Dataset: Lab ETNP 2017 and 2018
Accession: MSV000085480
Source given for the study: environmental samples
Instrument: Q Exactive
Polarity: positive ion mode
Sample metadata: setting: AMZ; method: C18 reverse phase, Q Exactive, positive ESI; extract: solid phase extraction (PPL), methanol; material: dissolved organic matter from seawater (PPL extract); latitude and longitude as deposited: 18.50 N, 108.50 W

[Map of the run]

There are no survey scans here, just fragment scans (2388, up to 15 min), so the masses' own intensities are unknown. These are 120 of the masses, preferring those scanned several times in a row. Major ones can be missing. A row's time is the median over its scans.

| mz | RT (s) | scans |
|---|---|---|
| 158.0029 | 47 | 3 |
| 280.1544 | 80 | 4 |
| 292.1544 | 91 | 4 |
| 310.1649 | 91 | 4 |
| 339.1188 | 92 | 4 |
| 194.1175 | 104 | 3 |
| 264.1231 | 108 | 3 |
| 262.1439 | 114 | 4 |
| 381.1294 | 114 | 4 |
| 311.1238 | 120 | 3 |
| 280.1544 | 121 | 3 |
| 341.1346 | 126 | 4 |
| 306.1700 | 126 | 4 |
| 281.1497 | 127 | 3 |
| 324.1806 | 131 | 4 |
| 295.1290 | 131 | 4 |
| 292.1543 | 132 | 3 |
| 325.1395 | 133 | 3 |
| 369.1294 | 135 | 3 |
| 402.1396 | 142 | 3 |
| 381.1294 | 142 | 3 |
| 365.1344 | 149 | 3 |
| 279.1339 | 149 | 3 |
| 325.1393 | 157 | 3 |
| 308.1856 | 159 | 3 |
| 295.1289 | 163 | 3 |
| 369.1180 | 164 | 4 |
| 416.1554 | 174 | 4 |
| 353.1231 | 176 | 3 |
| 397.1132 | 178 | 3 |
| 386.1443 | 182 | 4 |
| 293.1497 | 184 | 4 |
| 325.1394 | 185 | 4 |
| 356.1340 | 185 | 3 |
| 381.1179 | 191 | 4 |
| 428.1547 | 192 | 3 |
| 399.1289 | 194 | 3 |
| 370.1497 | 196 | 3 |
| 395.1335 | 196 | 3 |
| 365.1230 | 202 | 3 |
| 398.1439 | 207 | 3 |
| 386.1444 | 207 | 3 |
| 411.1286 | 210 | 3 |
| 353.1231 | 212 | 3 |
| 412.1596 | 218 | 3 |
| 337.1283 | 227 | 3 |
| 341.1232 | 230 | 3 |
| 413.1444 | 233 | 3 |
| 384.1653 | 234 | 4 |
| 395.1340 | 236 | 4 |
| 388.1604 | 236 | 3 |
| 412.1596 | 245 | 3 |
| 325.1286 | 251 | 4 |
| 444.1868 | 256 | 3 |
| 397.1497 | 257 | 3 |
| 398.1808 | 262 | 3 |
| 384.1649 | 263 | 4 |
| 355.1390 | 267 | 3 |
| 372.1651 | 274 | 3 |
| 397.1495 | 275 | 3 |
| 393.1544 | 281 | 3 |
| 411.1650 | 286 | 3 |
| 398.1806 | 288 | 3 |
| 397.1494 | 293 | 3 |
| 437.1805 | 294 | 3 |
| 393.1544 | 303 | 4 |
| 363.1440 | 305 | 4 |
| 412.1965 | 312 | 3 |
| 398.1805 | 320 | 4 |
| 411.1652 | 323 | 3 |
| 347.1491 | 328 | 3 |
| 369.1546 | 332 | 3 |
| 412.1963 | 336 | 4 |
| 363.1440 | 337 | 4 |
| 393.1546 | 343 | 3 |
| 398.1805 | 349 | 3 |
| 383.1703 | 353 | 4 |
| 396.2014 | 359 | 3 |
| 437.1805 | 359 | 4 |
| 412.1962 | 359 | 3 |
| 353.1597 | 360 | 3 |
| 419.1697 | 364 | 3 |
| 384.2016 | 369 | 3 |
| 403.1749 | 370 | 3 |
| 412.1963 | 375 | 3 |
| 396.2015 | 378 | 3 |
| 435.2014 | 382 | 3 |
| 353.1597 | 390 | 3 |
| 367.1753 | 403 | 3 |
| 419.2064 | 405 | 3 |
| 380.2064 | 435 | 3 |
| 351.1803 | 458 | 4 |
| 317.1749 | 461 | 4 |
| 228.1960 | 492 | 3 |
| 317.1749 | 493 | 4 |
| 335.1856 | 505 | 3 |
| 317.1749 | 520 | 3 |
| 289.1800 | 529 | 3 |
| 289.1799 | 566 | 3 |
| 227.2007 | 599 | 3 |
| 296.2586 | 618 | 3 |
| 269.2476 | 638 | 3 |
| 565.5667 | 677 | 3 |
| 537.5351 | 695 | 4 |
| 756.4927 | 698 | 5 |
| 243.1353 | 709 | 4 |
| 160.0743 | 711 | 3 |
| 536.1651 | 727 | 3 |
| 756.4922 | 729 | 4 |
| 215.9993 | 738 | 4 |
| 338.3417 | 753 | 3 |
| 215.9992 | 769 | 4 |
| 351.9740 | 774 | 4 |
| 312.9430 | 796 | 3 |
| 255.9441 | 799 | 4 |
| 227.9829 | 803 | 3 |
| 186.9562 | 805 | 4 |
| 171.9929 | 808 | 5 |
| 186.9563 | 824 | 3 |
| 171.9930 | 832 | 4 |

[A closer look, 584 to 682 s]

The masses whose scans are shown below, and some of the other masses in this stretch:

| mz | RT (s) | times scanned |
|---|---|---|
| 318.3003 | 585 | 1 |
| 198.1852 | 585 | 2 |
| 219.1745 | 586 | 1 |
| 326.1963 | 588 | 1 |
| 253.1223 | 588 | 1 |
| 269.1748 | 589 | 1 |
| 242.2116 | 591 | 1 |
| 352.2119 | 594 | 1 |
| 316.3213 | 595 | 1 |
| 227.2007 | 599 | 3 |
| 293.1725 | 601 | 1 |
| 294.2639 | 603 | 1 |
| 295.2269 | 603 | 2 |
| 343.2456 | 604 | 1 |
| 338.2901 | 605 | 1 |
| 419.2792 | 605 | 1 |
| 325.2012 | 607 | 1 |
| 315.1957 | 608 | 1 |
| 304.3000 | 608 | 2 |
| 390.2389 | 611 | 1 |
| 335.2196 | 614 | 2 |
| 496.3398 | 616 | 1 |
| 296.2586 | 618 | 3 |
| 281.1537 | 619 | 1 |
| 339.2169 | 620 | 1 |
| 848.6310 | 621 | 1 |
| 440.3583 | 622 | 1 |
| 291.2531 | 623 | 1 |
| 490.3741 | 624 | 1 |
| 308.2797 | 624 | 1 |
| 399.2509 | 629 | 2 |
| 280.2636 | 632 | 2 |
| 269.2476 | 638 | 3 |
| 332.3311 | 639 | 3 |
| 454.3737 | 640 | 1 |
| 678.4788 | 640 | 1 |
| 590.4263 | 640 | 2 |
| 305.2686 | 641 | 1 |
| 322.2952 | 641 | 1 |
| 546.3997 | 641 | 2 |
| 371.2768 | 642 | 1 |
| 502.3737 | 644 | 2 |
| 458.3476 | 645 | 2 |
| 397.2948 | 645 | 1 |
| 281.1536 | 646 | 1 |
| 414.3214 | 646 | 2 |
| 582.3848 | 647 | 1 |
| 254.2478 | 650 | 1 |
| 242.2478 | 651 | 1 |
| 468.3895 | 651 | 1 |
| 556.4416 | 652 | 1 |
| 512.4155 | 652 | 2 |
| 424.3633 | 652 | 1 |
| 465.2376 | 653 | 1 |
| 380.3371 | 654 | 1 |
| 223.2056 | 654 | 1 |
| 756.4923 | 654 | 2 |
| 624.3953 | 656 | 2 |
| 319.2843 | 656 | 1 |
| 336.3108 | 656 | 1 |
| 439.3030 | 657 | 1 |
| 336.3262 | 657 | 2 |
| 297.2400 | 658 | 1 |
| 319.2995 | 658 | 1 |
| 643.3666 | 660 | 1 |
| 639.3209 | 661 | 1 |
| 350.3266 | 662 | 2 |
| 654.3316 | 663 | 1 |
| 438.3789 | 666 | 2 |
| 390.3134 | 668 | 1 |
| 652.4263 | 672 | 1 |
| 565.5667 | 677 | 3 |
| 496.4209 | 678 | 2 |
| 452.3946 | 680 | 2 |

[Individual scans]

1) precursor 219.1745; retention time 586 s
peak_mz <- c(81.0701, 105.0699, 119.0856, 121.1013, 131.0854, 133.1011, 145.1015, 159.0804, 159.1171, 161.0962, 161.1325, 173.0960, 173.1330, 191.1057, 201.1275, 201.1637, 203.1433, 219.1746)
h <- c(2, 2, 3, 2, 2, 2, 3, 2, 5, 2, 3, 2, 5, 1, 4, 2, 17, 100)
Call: Ion formula C15H23O+; adduct and structure open.
Fragment ions: 81.0701 C6H9+; 105.0699 C8H9+; 119.0856 C9H11+; 121.1013 C9H13+ (loss of C6H10O); 131.0854 C10H11+ (loss of C5H12O); 133.1011 C10H13+ (loss of C5H10O); 145.1015 C11H13+ (loss of C4H10O); 159.1171 C12H15+ (loss of C3H8O); 161.0962 C11H13O+ (loss of C4H10); 161.1325 C12H17+ (loss of C3H6O); 173.1330 C13H17+ (loss of C2H6O); 201.1637 C15H21+ (loss of H2O); 203.1433 C14H19O+ (loss of CH4); 219.1746 precursor

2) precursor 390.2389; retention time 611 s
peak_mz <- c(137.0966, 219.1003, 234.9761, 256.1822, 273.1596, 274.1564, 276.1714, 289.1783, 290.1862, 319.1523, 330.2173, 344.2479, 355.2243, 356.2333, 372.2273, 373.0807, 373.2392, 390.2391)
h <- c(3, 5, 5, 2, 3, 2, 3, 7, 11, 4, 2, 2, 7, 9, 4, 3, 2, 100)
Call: Ion formula probably C21H32N3O4+.
Fragment ions: 137.0966 C9H13O+; 219.1003 C11H13N3O2+•; 256.1822 C18H24O+•; 273.1596 C16H21N2O2+; 274.1564 C17H22O3+•; 276.1714 C15H22N3O2+; 289.1783 C16H23N3O2+•; 290.1862 C16H24N3O2+; 319.1523 C16H21N3O4+•; 330.2173 C19H28N3O2+ (loss of C2H4O2); 372.2273 C21H30N3O3+ (loss of H2O); 390.2391 precursor

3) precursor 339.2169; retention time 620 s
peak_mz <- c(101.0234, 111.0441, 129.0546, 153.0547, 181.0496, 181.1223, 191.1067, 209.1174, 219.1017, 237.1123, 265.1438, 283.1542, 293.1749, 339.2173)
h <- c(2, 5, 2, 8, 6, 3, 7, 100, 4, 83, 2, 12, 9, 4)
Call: Ion formula C19H31O5+; adduct and structure open. Class: Carboxylic acids and derivatives.
Fragment ions: 111.0441 C6H7O2+; 153.0547 C8H9O3+; 181.0496 C9H9O4+; 191.1067 C12H15O2+; 209.1174 C12H17O3+; 237.1123 C13H17O4+; 283.1542 C15H23O5+ (loss of C4H8); 293.1749 C17H25O4+ (loss of C2H6O); 339.2173 precursor

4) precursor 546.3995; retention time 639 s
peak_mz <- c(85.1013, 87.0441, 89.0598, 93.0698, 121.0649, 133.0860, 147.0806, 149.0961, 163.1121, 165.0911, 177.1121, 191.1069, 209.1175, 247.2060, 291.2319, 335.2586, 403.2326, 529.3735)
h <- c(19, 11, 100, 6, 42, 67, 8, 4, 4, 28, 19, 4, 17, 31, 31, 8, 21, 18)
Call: Tentatively CCCCCCCCCc1ccc(OCCOCCOCCOCCOCCOCCOCCO)cc1 or a related isomer (C29H52O8, [M+NH4]+). Class: Benzene and substituted derivatives.
Chance of each structure for C29H52O8 [M+NH4]+: CCCCCCCCCc1ccc(OCCOCCOCCOCCOCCOCCOCCO)cc1 0.22; CCCCCCC(C)(C)c1ccc(OCCOCCOCCOCCOCCOCCOCCO)cc1 0.18; none of these 0.60
Fragment ions: 85.1013 C6H13+; 87.0441 C4H7O2+; 93.0698 C7H9+; 121.0649 C8H9O+; 147.0806 C10H11O+; 163.1121 C11H15O+; 165.0911 C10H13O2+; 209.1175 C12H17O3+; 247.2060 C17H27O+; 291.2319 C19H31O2+; 403.2326 C20H35O8+; 529.3735 C29H53O8+ (loss of NH3)

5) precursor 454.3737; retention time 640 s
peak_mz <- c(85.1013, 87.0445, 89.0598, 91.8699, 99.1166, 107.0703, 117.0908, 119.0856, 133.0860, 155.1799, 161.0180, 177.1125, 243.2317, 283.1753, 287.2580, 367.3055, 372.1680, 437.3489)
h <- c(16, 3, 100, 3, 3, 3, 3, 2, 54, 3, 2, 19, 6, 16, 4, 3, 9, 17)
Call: Tentatively CCCCCCCCCCCOCCOCCOCCOCCOCCOCCO or a related isomer (C23H48O7, [M+NH4]+). Class: Organooxygen compounds.
Fragment ions: 85.1013 C6H13+; 89.0598 C4H9O2+; 133.0860 C6H13O3+; 177.1125 C8H17O4+; 243.2317 C15H31O2+; 283.1753 C12H27O7+; 437.3489 C23H49O7+ (loss of NH3)

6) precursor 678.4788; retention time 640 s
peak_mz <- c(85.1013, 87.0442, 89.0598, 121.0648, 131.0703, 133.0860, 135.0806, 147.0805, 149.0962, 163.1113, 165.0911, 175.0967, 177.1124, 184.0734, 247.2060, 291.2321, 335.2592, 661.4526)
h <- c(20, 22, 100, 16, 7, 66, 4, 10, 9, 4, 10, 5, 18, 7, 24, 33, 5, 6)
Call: Tentatively CCCCCCCCCc1ccc(OCCOCCOCCOCCOCCOCCOCCOCCOCCOCCO)cc1 or a related isomer (C35H64O11, [M+NH4]+). Class: Phenol ethers.
Chance of each structure for C35H64O11 [M+NH4]+: CCCCCCCCCc1ccc(OCCOCCOCCOCCOCCOCCOCCOCCOCCOCCO)cc1 0.18; CCCCCCC(C)(C)c1ccc(OCCOCCOCCOCCOCCOCCOCCOCCOCCOCCO)cc1 0.14; CC(C)CC(C)CC(C)c1ccc(OCCOCCOCCOCCOCCOCCOCCOCCOCCOCCO)cc1 0.06; none of these 0.62
Fragment ions: 85.1013 C6H13+; 87.0442 C4H7O2+; 89.0598 C4H9O2+; 121.0648 C8H9O+; 131.0703 C6H11O3+; 133.0860 C6H13O3+; 135.0806 C9H11O+; 147.0805 C10H11O+; 149.0962 C10H13O+; 163.1113 C11H15O+; 165.0911 C10H13O2+; 175.0967 C8H15O4+; 177.1124 C8H17O4+; 247.2060 C17H27O+; 291.2321 C19H31O2+; 335.2592 C21H35O3+; 661.4526 C35H65O11+ (loss of NH3)

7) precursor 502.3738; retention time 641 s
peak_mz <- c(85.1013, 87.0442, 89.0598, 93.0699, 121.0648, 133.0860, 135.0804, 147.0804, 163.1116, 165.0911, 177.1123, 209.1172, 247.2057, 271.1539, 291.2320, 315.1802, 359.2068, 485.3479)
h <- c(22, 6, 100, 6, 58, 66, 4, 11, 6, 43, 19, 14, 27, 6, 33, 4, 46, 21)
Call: Likely formula C27H48O7 ([M+NH4]+, ion C27H52NO7+).
Chance of each structure for C27H48O7 [M+NH4]+: CCCCCCC(C)(C)c1ccc(OCCOCCOCCOCCOCCOCCO)cc1 0.21; CCCCCCCCCc1ccc(OCCOCCOCCOCCOCCOCCO)cc1 0.14; none of these 0.65
Fragment ions: 85.1013 C6H13+; 87.0442 C4H7O2+; 93.0699 C7H9+; 121.0648 C8H9O+; 135.0804 C9H11O+; 147.0804 C10H11O+; 163.1116 C11H15O+; 165.0911 C10H13O2+; 209.1172 C12H17O3+; 247.2057 C17H27O+; 271.1539 C14H23O5+; 315.1802 C16H27O6+; 359.2068 C18H31O7+; 485.3479 C27H49O7+ (loss of NH3)

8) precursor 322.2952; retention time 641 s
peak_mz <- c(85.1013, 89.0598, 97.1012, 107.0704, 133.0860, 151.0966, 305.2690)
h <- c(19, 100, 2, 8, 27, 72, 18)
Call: Tentatively 2-[2-(2-undecoxyethoxy)ethoxy]ethanol, CCCCCCCCCCCOCCOCCOCCO or a related isomer (C17H36O4, [M+NH4]+). Class: Organooxygen compounds.
Fragment ions: 85.1013 C6H13+; 107.0704 C4H11O3+; 151.0966 C6H15O4+; 305.2690 C17H37O4+ (loss of NH3)

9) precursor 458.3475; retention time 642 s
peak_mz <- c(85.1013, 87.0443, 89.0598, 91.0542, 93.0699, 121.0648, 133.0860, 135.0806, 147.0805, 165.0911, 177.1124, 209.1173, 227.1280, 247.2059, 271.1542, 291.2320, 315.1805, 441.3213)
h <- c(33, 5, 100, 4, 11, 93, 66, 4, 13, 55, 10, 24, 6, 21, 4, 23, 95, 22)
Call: Likely formula C25H44O6 ([M+NH4]+, ion C25H48NO6+).
Chance of each structure for C25H44O6 [M+NH4]+: CCCCCCC(C)(C)c1ccc(OCCOCCOCCOCCOCCO)cc1 0.28; CCCCCCCCCc1ccc(OCCOCCOCCOCCOCCO)cc1 0.14; none of these 0.58
Fragment ions: 85.1013 C6H13+; 87.0443 C4H7O2+; 91.0542 C7H7+; 93.0699 C7H9+; 121.0648 C8H9O+; 147.0805 C10H11O+; 165.0911 C10H13O2+; 209.1173 C12H17O3+; 227.1280 C12H19O4+; 247.2059 C17H27O+; 271.1542 C14H23O5+; 315.1805 C16H27O6+; 441.3213 C25H45O6+ (loss of NH3)

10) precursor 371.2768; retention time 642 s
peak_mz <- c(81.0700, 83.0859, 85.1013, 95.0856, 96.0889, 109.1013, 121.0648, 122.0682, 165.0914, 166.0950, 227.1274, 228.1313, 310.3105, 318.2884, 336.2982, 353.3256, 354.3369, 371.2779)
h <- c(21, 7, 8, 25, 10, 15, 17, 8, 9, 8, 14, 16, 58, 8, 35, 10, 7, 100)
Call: Ion formula C19H40NaO5+; adduct and structure open. This ion alone may not settle the call.

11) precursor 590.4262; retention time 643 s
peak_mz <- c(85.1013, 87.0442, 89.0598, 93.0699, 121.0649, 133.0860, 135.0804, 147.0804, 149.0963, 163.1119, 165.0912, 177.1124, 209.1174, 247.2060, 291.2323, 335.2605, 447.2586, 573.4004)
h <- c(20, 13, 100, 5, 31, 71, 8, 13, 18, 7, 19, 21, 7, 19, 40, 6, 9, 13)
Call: Tentatively CCCCCCCCCc1ccc(OCCOCCOCCOCCOCCOCCOCCOCCO)cc1 or a related isomer (C31H56O9, [M+NH4]+).
Chance of each structure for C31H56O9 [M+NH4]+: CCCCCCCCCc1ccc(OCCOCCOCCOCCOCCOCCOCCOCCO)cc1 0.30; CCCCCCC(C)(C)c1ccc(OCCOCCOCCOCCOCCOCCOCCOCCO)cc1 0.20; none of these 0.50
Fragment ions: 85.1013 C6H13+; 87.0442 C4H7O2+; 93.0699 C7H9+; 121.0649 C8H9O+; 135.0804 C9H11O+; 147.0804 C10H11O+; 149.0963 C10H13O+; 163.1119 C11H15O+; 165.0912 C10H13O2+; 209.1174 C12H17O3+; 247.2060 C17H27O+; 291.2323 C19H31O2+; 447.2586 C22H39O9+; 573.4004 C31H57O9+ (loss of NH3)

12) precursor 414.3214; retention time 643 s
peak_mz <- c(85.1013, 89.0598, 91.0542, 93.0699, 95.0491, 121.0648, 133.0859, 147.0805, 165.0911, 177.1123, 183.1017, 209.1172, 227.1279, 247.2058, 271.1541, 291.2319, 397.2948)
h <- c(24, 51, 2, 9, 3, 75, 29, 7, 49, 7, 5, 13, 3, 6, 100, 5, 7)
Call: Likely formula C23H40O5 ([M+NH4]+, ion C23H44NO5+).
Fragment ions: 85.1013 C6H13+; 93.0699 C7H9+; 121.0648 C8H9O+; 147.0805 C10H11O+; 165.0911 C10H13O2+; 183.1017 C10H15O3+; 209.1172 C12H17O3+; 271.1541 C14H23O5+; 397.2948 C23H41O5+ (loss of NH3)

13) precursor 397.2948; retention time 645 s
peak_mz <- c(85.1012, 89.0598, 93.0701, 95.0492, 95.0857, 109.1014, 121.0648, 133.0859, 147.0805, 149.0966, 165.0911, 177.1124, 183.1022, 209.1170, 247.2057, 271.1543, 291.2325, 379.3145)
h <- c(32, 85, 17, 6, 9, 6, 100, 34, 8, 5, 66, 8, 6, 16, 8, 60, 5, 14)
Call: Comes out with scan 12, and together they fit one molecule, C23H40O5, as [M+NH4]+ there and [M+H]+ here. The ion is then C23H41O5+.
Chance of each structure for C23H40O5 [M+H]+: CCCCCCC(C)(C)c1ccc(OCCOCCOCCOCCO)cc1 0.25; nonoxynol 4, CCCCCCCCCc1ccc(OCCOCCOCCOCCO)cc1 0.19; none of these 0.56
Fragment ions: 85.1012 C6H13+; 93.0701 C7H9+; 95.0492 C6H7O+; 95.0857 C7H11+; 109.1014 C8H13+; 121.0648 C8H9O+; 147.0805 C10H11O+; 149.0966 C10H13O+; 165.0911 C10H13O2+; 183.1022 C10H15O3+; 209.1170 C12H17O3+; 247.2057 C17H27O+; 271.1543 C14H23O5+; 291.2325 C19H31O2+

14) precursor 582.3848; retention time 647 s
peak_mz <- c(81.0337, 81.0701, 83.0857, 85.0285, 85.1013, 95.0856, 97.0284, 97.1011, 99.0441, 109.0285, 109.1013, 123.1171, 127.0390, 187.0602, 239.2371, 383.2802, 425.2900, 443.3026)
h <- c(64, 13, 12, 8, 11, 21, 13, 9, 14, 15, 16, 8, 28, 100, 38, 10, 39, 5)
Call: Tentatively CCCCCCCCCCCCCCCC(=O)OC1C(O)C(COC(C)=O)OC(OCC(O)C(O)CO)C1O or a related isomer (C28H52O11, [M+NH4]+).
Fragment ions: 81.0337 C5H5O+; 81.0701 C6H9+; 83.0857 C6H11+; 85.0285 C4H5O2+; 85.1013 C6H13+; 95.0856 C7H11+; 97.0284 C5H5O2+; 97.1011 C7H13+; 99.0441 C5H7O2+; 109.0285 C6H5O2+; 109.1013 C8H13+; 123.1171 C9H15+; 127.0390 C6H7O3+; 187.0602 C8H11O5+; 239.2371 C16H31O+

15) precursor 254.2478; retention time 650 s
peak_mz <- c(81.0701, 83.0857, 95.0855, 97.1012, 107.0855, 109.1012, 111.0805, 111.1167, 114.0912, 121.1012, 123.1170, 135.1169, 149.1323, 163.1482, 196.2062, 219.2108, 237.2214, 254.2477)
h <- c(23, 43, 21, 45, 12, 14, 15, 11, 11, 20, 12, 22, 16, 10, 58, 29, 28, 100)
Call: Likely formula C16H31NO ([M+H]+, ion C16H32NO+). Class: Fatty Acyls.
Fragment ions: 81.0701 C6H9+; 83.0857 C6H11+; 95.0855 C7H11+; 97.1012 C7H13+; 107.0855 C8H11+; 109.1012 C8H13+; 111.0805 C7H11O+; 111.1167 C8H15+; 114.0912 C6H12NO+; 121.1012 C9H13+; 123.1170 C9H15+; 135.1169 C10H15+; 196.2062 C13H26N+ (loss of C3H6O); 219.2108 C16H27+ (loss of H2O + NH3); 237.2214 C16H29O+ (loss of NH3); 254.2477 precursor

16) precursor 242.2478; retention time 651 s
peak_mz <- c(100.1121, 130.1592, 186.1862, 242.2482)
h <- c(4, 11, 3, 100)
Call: Likely formula C15H31NO ([M+H]+, ion C15H32NO+).
Chance of each structure for C15H31NO [M+H]+: 1-(dibutylamino)heptan-2-one, CCCCCC(=O)CN(CCCC)CCCC 0.08; N,N-dibutylheptanamide, CCCCCCC(=O)N(CCCC)CCCC 0.07; none of these 0.85
Fragment ions: 100.1121 C6H14N+; 130.1592 C8H20N+; 186.1862 C11H24NO+ (loss of C4H8); 242.2482 precursor

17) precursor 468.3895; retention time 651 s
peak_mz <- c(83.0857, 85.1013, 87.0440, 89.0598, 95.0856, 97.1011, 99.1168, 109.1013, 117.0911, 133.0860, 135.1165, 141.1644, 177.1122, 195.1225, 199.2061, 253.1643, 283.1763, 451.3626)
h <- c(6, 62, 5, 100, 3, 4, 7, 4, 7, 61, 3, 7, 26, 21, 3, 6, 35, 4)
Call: Likely formula C24H50O7 ([M+NH4]+, ion C24H54NO7+).
Chance of each structure for C24H50O7 [M+NH4]+: Hexaethylene glycol monododecyl ether, CCCCCCCCCCCCOCCOCCOCCOCCOCCOCCO 0.38; CCCCCCCCCCC(C)OCCOCCOCCOCCOCCOCCO (in silico) 0.05; none of these 0.57
Fragment ions: 83.0857 C6H11+; 85.1013 C6H13+; 87.0440 C4H7O2+; 99.1168 C7H15+; 117.0911 C6H13O2+; 141.1644 C10H21+; 195.1225 C8H19O5+; 253.1643 C11H25O6+; 451.3626 C24H51O7+ (loss of NH3)

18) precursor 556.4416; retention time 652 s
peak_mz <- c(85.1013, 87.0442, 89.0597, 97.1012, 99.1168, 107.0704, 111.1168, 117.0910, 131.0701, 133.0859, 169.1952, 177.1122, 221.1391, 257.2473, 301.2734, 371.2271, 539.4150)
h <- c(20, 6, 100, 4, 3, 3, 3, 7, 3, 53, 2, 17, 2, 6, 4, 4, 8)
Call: Tentatively Octaethylene glycol monododecyl ether, CCCCCCCCCCCCOCCOCCOCCOCCOCCOCCOCCOCCO or a related isomer (C28H58O9, [M+NH4]+).
Fragment ions: 85.1013 C6H13+; 87.0442 C4H7O2+; 89.0597 C4H9O2+; 117.0910 C6H13O2+; 133.0859 C6H13O3+; 177.1122 C8H17O4+; 257.2473 C16H33O2+; 371.2271 C16H35O9+; 539.4150 C28H59O9+ (loss of NH3)

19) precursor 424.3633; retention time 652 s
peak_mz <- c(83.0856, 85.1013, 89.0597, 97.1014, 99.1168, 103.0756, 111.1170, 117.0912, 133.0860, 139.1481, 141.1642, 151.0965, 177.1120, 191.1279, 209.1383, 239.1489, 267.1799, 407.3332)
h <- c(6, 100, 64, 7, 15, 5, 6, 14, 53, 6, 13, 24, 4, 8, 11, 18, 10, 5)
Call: Likely formula C22H46O6 ([M+NH4]+, ion C22H50NO6+).
Chance of each structure for C22H46O6 [M+NH4]+: CCCCCCCCCCOCC(C)OCC(C)OCCOCCOCCO (in silico) 0.17; none of these 0.83
Fragment ions: 83.0856 C6H11+; 85.1013 C6H13+; 97.1014 C7H13+; 99.1168 C7H15+; 103.0756 C5H11O2+; 111.1170 C8H15+; 117.0912 C6H13O2+; 139.1481 C10H19+; 141.1642 C10H21+; 151.0965 C6H15O4+; 191.1279 C9H19O4+; 209.1383 C9H21O5+; 239.1489 C10H23O6+; 267.1799 C12H27O6+

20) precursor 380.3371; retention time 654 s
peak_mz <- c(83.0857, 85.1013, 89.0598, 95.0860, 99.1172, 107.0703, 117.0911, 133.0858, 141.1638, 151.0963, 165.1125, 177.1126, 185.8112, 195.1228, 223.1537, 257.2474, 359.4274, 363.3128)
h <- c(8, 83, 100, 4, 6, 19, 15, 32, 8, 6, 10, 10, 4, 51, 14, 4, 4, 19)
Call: [M+NH4]+ of C20H42O5; probably 3,6,9,12-Tetraoxatetracosan-1-ol, CCCCCCCCCCCCOCCOCCOCCOCCO or a near isomer.
Fragment ions: 83.0857 C6H11+; 85.1013 C6H13+; 95.0860 C7H11+; 99.1172 C7H15+; 107.0703 C4H11O3+; 117.0911 C6H13O2+; 141.1638 C10H21+; 151.0963 C6H15O4+; 165.1125 C7H17O4+; 195.1228 C8H19O5+; 223.1537 C10H23O5+

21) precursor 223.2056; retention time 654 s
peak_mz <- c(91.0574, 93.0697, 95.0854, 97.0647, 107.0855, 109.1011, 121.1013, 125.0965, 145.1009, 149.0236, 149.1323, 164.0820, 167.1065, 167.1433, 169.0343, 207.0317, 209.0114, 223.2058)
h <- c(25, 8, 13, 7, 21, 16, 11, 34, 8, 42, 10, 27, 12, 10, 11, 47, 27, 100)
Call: Likely formula C15H26O ([M+H]+, ion C15H27O+).

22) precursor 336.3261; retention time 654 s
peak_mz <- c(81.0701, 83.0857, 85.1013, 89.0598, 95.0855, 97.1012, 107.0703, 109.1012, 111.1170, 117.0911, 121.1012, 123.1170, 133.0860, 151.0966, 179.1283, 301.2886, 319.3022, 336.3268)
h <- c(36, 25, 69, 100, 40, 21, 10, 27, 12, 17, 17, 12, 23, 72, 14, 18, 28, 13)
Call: Ion formula probably C22H42NO+. This scan alone may not settle the call.
Fragment ions: 81.0701 C6H9+; 83.0857 C6H11+; 85.1013 C6H13+; 95.0855 C7H11+; 97.1012 C7H13+; 109.1012 C8H13+; 111.1170 C8H15+; 121.1012 C9H13+; 123.1170 C9H15+; 301.2886 C22H37+ (loss of H2O + NH3); 336.3268 precursor

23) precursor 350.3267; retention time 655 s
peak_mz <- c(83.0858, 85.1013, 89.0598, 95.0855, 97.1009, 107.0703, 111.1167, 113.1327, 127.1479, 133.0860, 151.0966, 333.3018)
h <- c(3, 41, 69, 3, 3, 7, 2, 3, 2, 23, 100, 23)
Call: Tentatively 2-[2-(2-tridecoxyethoxy)ethoxy]ethanol, CCCCCCCCCCCCCOCCOCCOCCO or a related isomer (C19H40O4, [M+NH4]+). Class: Organooxygen compounds.
Fragment ions: 85.1013 C6H13+; 107.0703 C4H11O3+; 151.0966 C6H15O4+

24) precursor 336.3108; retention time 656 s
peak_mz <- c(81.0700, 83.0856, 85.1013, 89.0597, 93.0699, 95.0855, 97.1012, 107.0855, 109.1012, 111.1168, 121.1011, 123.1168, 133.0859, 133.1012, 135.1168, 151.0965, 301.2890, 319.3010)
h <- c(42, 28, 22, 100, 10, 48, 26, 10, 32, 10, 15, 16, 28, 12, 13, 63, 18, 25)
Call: [M+NH4]+ of C18H38O4; probably Triethylene Glycol Monododecyl Ether, CCCCCCCCCCCCOCCOCCOCCO or a near isomer.
Fragment ions: 81.0700 C6H9+; 83.0856 C6H11+; 85.1013 C6H13+; 93.0699 C7H9+; 95.0855 C7H11+; 97.1012 C7H13+; 107.0855 C8H11+; 109.1012 C8H13+; 111.1168 C8H15+; 121.1011 C9H13+; 123.1168 C9H15+; 133.1012 C10H13+; 135.1168 C10H15+; 151.0965 C6H15O4+

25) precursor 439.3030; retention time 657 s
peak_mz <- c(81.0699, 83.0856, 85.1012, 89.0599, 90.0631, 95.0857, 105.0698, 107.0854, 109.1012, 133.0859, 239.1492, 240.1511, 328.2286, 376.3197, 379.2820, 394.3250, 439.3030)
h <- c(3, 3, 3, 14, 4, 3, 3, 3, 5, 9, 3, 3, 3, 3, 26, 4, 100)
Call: Likely formula C23H44O6 ([M+Na]+, ion C23H44NaO6+).
Fragment ions: 81.0699 C6H9+; 83.0856 C6H11+; 85.1012 C6H13+; 95.0857 C7H11+; 105.0698 C8H9+; 107.0854 C8H11+; 109.1012 C8H13+; 239.1492 C10H23O6+; 379.2820 C21H40NaO4+ (loss of C2H4O2); 439.3030 precursor

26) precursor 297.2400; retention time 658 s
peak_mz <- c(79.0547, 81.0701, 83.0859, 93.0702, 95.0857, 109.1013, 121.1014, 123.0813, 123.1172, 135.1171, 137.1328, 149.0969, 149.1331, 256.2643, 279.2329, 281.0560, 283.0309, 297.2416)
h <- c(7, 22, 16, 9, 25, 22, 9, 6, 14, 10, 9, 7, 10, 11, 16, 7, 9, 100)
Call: Ion formula probably C16H34NaO3+.
Fragment ions: 79.0547 C6H7+; 81.0701 C6H9+; 83.0859 C6H11+; 93.0702 C7H9+; 95.0857 C7H11+; 109.1013 C8H13+; 121.1014 C9H13+; 123.1172 C9H15+; 135.1171 C10H15+; 137.1328 C10H17+; 149.1331 C11H17+; 297.2416 precursor

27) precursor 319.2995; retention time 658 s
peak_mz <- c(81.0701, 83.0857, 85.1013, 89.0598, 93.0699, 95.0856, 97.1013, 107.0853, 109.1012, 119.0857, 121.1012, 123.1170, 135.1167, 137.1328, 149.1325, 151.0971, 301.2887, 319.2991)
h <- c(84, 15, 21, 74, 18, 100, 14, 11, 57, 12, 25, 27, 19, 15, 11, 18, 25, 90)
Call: Ion formula probably C22H39O+.
Fragment ions: 81.0701 C6H9+; 83.0857 C6H11+; 85.1013 C6H13+; 93.0699 C7H9+; 95.0856 C7H11+; 97.1013 C7H13+; 107.0853 C8H11+; 109.1012 C8H13+; 119.0857 C9H11+; 121.1012 C9H13+; 123.1170 C9H15+; 135.1167 C10H15+; 137.1328 C10H17+; 149.1325 C11H17+; 301.2887 C22H37+ (loss of H2O); 319.2991 precursor

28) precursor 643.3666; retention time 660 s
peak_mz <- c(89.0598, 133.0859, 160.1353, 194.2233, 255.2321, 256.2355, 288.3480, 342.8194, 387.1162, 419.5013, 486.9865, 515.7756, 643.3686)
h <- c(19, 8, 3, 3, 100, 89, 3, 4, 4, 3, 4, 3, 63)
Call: Likely formula C31H56O12 ([M+Na]+, ion C31H56NaO12+). Class: Saccharolipids. This ion alone may not settle the call.
Fragment ions: 89.0598 C4H9O2+; 133.0859 C6H13O3+; 255.2321 C16H31O2+; 643.3686 precursor

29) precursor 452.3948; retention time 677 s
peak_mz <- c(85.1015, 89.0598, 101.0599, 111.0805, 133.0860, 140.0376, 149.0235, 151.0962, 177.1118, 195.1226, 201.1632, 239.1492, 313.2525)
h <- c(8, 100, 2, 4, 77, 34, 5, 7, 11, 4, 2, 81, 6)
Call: Likely formula C24H50O6 ([M+NH4]+, ion C24H54NO6+). Class: Organooxygen compounds.
Chance of each structure for C24H50O6 [M+NH4]+: CCCCCCCCCCCCCCOCCOCCOCCOCCOCCO 0.46; none of these 0.54
Fragment ions: 85.1015 C6H13+; 111.0805 C7H11O+; 151.0962 C6H15O4+; 195.1226 C8H19O5+; 239.1492 C10H23O6+

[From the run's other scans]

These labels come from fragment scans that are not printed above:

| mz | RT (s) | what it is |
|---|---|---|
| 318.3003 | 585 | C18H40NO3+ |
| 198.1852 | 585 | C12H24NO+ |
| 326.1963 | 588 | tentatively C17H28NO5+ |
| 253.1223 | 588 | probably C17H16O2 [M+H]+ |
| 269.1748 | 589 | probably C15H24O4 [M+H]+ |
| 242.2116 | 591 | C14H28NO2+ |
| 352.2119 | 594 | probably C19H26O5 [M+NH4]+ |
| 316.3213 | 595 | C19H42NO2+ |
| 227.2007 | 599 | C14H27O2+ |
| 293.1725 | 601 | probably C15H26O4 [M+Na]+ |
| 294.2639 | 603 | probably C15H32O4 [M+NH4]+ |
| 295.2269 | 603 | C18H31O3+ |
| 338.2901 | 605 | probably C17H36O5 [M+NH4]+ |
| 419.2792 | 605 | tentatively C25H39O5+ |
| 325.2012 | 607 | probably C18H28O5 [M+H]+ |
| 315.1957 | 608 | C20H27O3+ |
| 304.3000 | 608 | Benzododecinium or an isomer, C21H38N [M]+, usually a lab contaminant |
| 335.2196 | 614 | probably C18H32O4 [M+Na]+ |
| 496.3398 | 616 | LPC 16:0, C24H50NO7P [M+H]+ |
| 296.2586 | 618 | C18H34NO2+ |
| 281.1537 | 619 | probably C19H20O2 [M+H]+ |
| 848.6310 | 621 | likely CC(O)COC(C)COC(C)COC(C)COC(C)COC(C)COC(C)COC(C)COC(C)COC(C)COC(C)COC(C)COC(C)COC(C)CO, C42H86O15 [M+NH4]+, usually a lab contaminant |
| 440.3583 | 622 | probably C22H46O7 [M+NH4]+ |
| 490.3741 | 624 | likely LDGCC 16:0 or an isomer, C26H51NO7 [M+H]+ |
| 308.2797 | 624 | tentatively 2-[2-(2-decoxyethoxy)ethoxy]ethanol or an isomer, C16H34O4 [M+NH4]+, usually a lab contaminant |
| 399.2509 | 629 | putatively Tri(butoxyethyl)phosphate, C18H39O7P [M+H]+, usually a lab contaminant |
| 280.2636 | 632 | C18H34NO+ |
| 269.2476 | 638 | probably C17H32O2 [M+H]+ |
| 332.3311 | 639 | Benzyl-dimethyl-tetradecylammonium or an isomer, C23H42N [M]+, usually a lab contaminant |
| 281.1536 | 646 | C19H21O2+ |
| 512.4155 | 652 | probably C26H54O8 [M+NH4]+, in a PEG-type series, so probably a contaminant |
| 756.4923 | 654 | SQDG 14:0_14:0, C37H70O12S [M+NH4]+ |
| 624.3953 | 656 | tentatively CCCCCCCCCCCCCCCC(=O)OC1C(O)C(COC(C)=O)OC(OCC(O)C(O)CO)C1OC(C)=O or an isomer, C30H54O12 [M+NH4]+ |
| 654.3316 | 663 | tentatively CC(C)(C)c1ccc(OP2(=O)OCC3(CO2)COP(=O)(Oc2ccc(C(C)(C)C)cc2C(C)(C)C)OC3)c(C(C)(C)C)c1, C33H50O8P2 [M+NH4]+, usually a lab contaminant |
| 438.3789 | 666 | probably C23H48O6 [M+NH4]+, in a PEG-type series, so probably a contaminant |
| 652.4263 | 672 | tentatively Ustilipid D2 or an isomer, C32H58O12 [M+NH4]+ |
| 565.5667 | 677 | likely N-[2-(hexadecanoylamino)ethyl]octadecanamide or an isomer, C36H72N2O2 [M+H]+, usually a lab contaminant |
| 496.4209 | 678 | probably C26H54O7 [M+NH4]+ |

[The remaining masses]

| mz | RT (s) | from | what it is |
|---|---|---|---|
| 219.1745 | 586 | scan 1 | C15H23O+ |
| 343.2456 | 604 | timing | probably [M+Na]+ of the molecule that gives 338.2901 (C17H36O5) |
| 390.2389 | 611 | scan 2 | tentatively C21H32N3O4+ |
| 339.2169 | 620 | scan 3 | C19H31O5+ |
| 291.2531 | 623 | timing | probably [M+H]+ of the molecule that gives 308.2797 (tentatively 2-[2-(2-decoxyethoxy)ethoxy]ethanol or an isomer), usually a lab contaminant |
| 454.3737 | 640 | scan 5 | tentatively CCCCCCCCCCCOCCOCCOCCOCCOCCOCCO or an isomer, C23H48O7 [M+NH4]+, usually a lab contaminant |
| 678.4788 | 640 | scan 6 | tentatively CCCCCCCCCc1ccc(OCCOCCOCCOCCOCCOCCOCCOCCOCCOCCO)cc1 or an isomer, C35H64O11 [M+NH4]+, usually a lab contaminant |
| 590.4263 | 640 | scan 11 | tentatively CCCCCCCCCc1ccc(OCCOCCOCCOCCOCCOCCOCCOCCO)cc1 or an isomer, C31H56O9 [M+NH4]+, usually a lab contaminant |
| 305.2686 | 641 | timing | probably [M+H]+ of the molecule that gives 322.2952 (tentatively 2-[2-(2-undecoxyethoxy)ethoxy]ethanol or an isomer), usually a lab contaminant |
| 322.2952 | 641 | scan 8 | tentatively 2-[2-(2-undecoxyethoxy)ethoxy]ethanol or an isomer, C17H36O4 [M+NH4]+, usually a lab contaminant |
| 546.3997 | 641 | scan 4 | tentatively CCCCCCCCCc1ccc(OCCOCCOCCOCCOCCOCCOCCO)cc1 or an isomer, C29H52O8 [M+NH4]+, usually a lab contaminant |
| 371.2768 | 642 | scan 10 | probably C19H40NaO5+ |
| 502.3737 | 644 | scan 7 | probably C27H48O7 [M+NH4]+, in a PEG-type series, so probably a contaminant |
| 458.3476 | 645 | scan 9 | probably C25H44O6 [M+NH4]+, in a PEG-type series, so probably a contaminant |
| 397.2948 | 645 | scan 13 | probably C23H40O5 [M+H]+ |
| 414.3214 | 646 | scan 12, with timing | probably [M+NH4]+ of the molecule that gives 397.2948 (C23H40O5) |
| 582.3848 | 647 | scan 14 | tentatively CCCCCCCCCCCCCCCC(=O)OC1C(O)C(COC(C)=O)OC(OCC(O)C(O)CO)C1O or an isomer, C28H52O11 [M+NH4]+ |
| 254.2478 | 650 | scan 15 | probably C16H31NO [M+H]+ |
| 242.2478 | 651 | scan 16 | probably C15H31NO [M+H]+ |
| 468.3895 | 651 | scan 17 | probably C24H50O7 [M+NH4]+, in a PEG-type series, so probably a contaminant |
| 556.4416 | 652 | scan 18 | tentatively Octaethylene glycol monododecyl ether or an isomer, C28H58O9 [M+NH4]+, usually a lab contaminant |
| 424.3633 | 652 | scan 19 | probably C22H46O6 [M+NH4]+, in a PEG-type series, so probably a contaminant |
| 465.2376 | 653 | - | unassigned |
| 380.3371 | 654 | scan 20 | likely 3,6,9,12-Tetraoxatetracosan-1-ol or an isomer, C20H42O5 [M+NH4]+, usually a lab contaminant |
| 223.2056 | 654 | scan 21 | probably C15H26O [M+H]+ |
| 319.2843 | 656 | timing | probably [M+H]+ of the molecule that gives 336.3108 (likely Triethylene Glycol Monododecyl Ether or an isomer), usually a lab contaminant |
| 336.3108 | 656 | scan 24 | likely Triethylene Glycol Monododecyl Ether or an isomer, C18H38O4 [M+NH4]+, usually a lab contaminant |
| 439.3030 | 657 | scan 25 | probably C23H44O6 [M+Na]+ |
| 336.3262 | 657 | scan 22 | tentatively C22H42NO+ |
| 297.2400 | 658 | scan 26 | tentatively C16H34NaO3+ |
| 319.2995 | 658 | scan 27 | tentatively C22H39O+ |
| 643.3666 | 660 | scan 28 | probably C31H56O12 [M+Na]+ |
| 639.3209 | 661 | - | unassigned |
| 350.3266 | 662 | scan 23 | tentatively 2-[2-(2-tridecoxyethoxy)ethoxy]ethanol or an isomer, C19H40O4 [M+NH4]+, usually a lab contaminant |
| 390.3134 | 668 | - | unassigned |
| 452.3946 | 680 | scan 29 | probably C24H50O6 [M+NH4]+ |

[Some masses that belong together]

- At 605 s, 2 masses probably come from one molecule, C17H36O5: 338.2901 [M+NH4]+ and 343.2456 [M+Na]+.
- At 624 s, 2 masses probably come from one molecule, tentatively 2-[2-(2-decoxyethoxy)ethoxy]ethanol or an isomer (C16H34O4), usually a lab contaminant: 308.2797 [M+NH4]+ and 291.2531 [M+H]+.
- At 641 s, 2 masses probably come from one molecule, tentatively 2-[2-(2-undecoxyethoxy)ethoxy]ethanol or an isomer (C17H36O4), usually a lab contaminant: 322.2952 [M+NH4]+ and 305.2686 [M+H]+.
- At 645 s, 2 masses probably come from one molecule, C23H40O5: 397.2948 [M+H]+ and 414.3214 [M+NH4]+.
- At 656 s, 2 masses probably come from one molecule, likely Triethylene Glycol Monododecyl Ether or an isomer (C18H38O4), usually a lab contaminant: 336.3108 [M+NH4]+ and 319.2843 [M+H]+.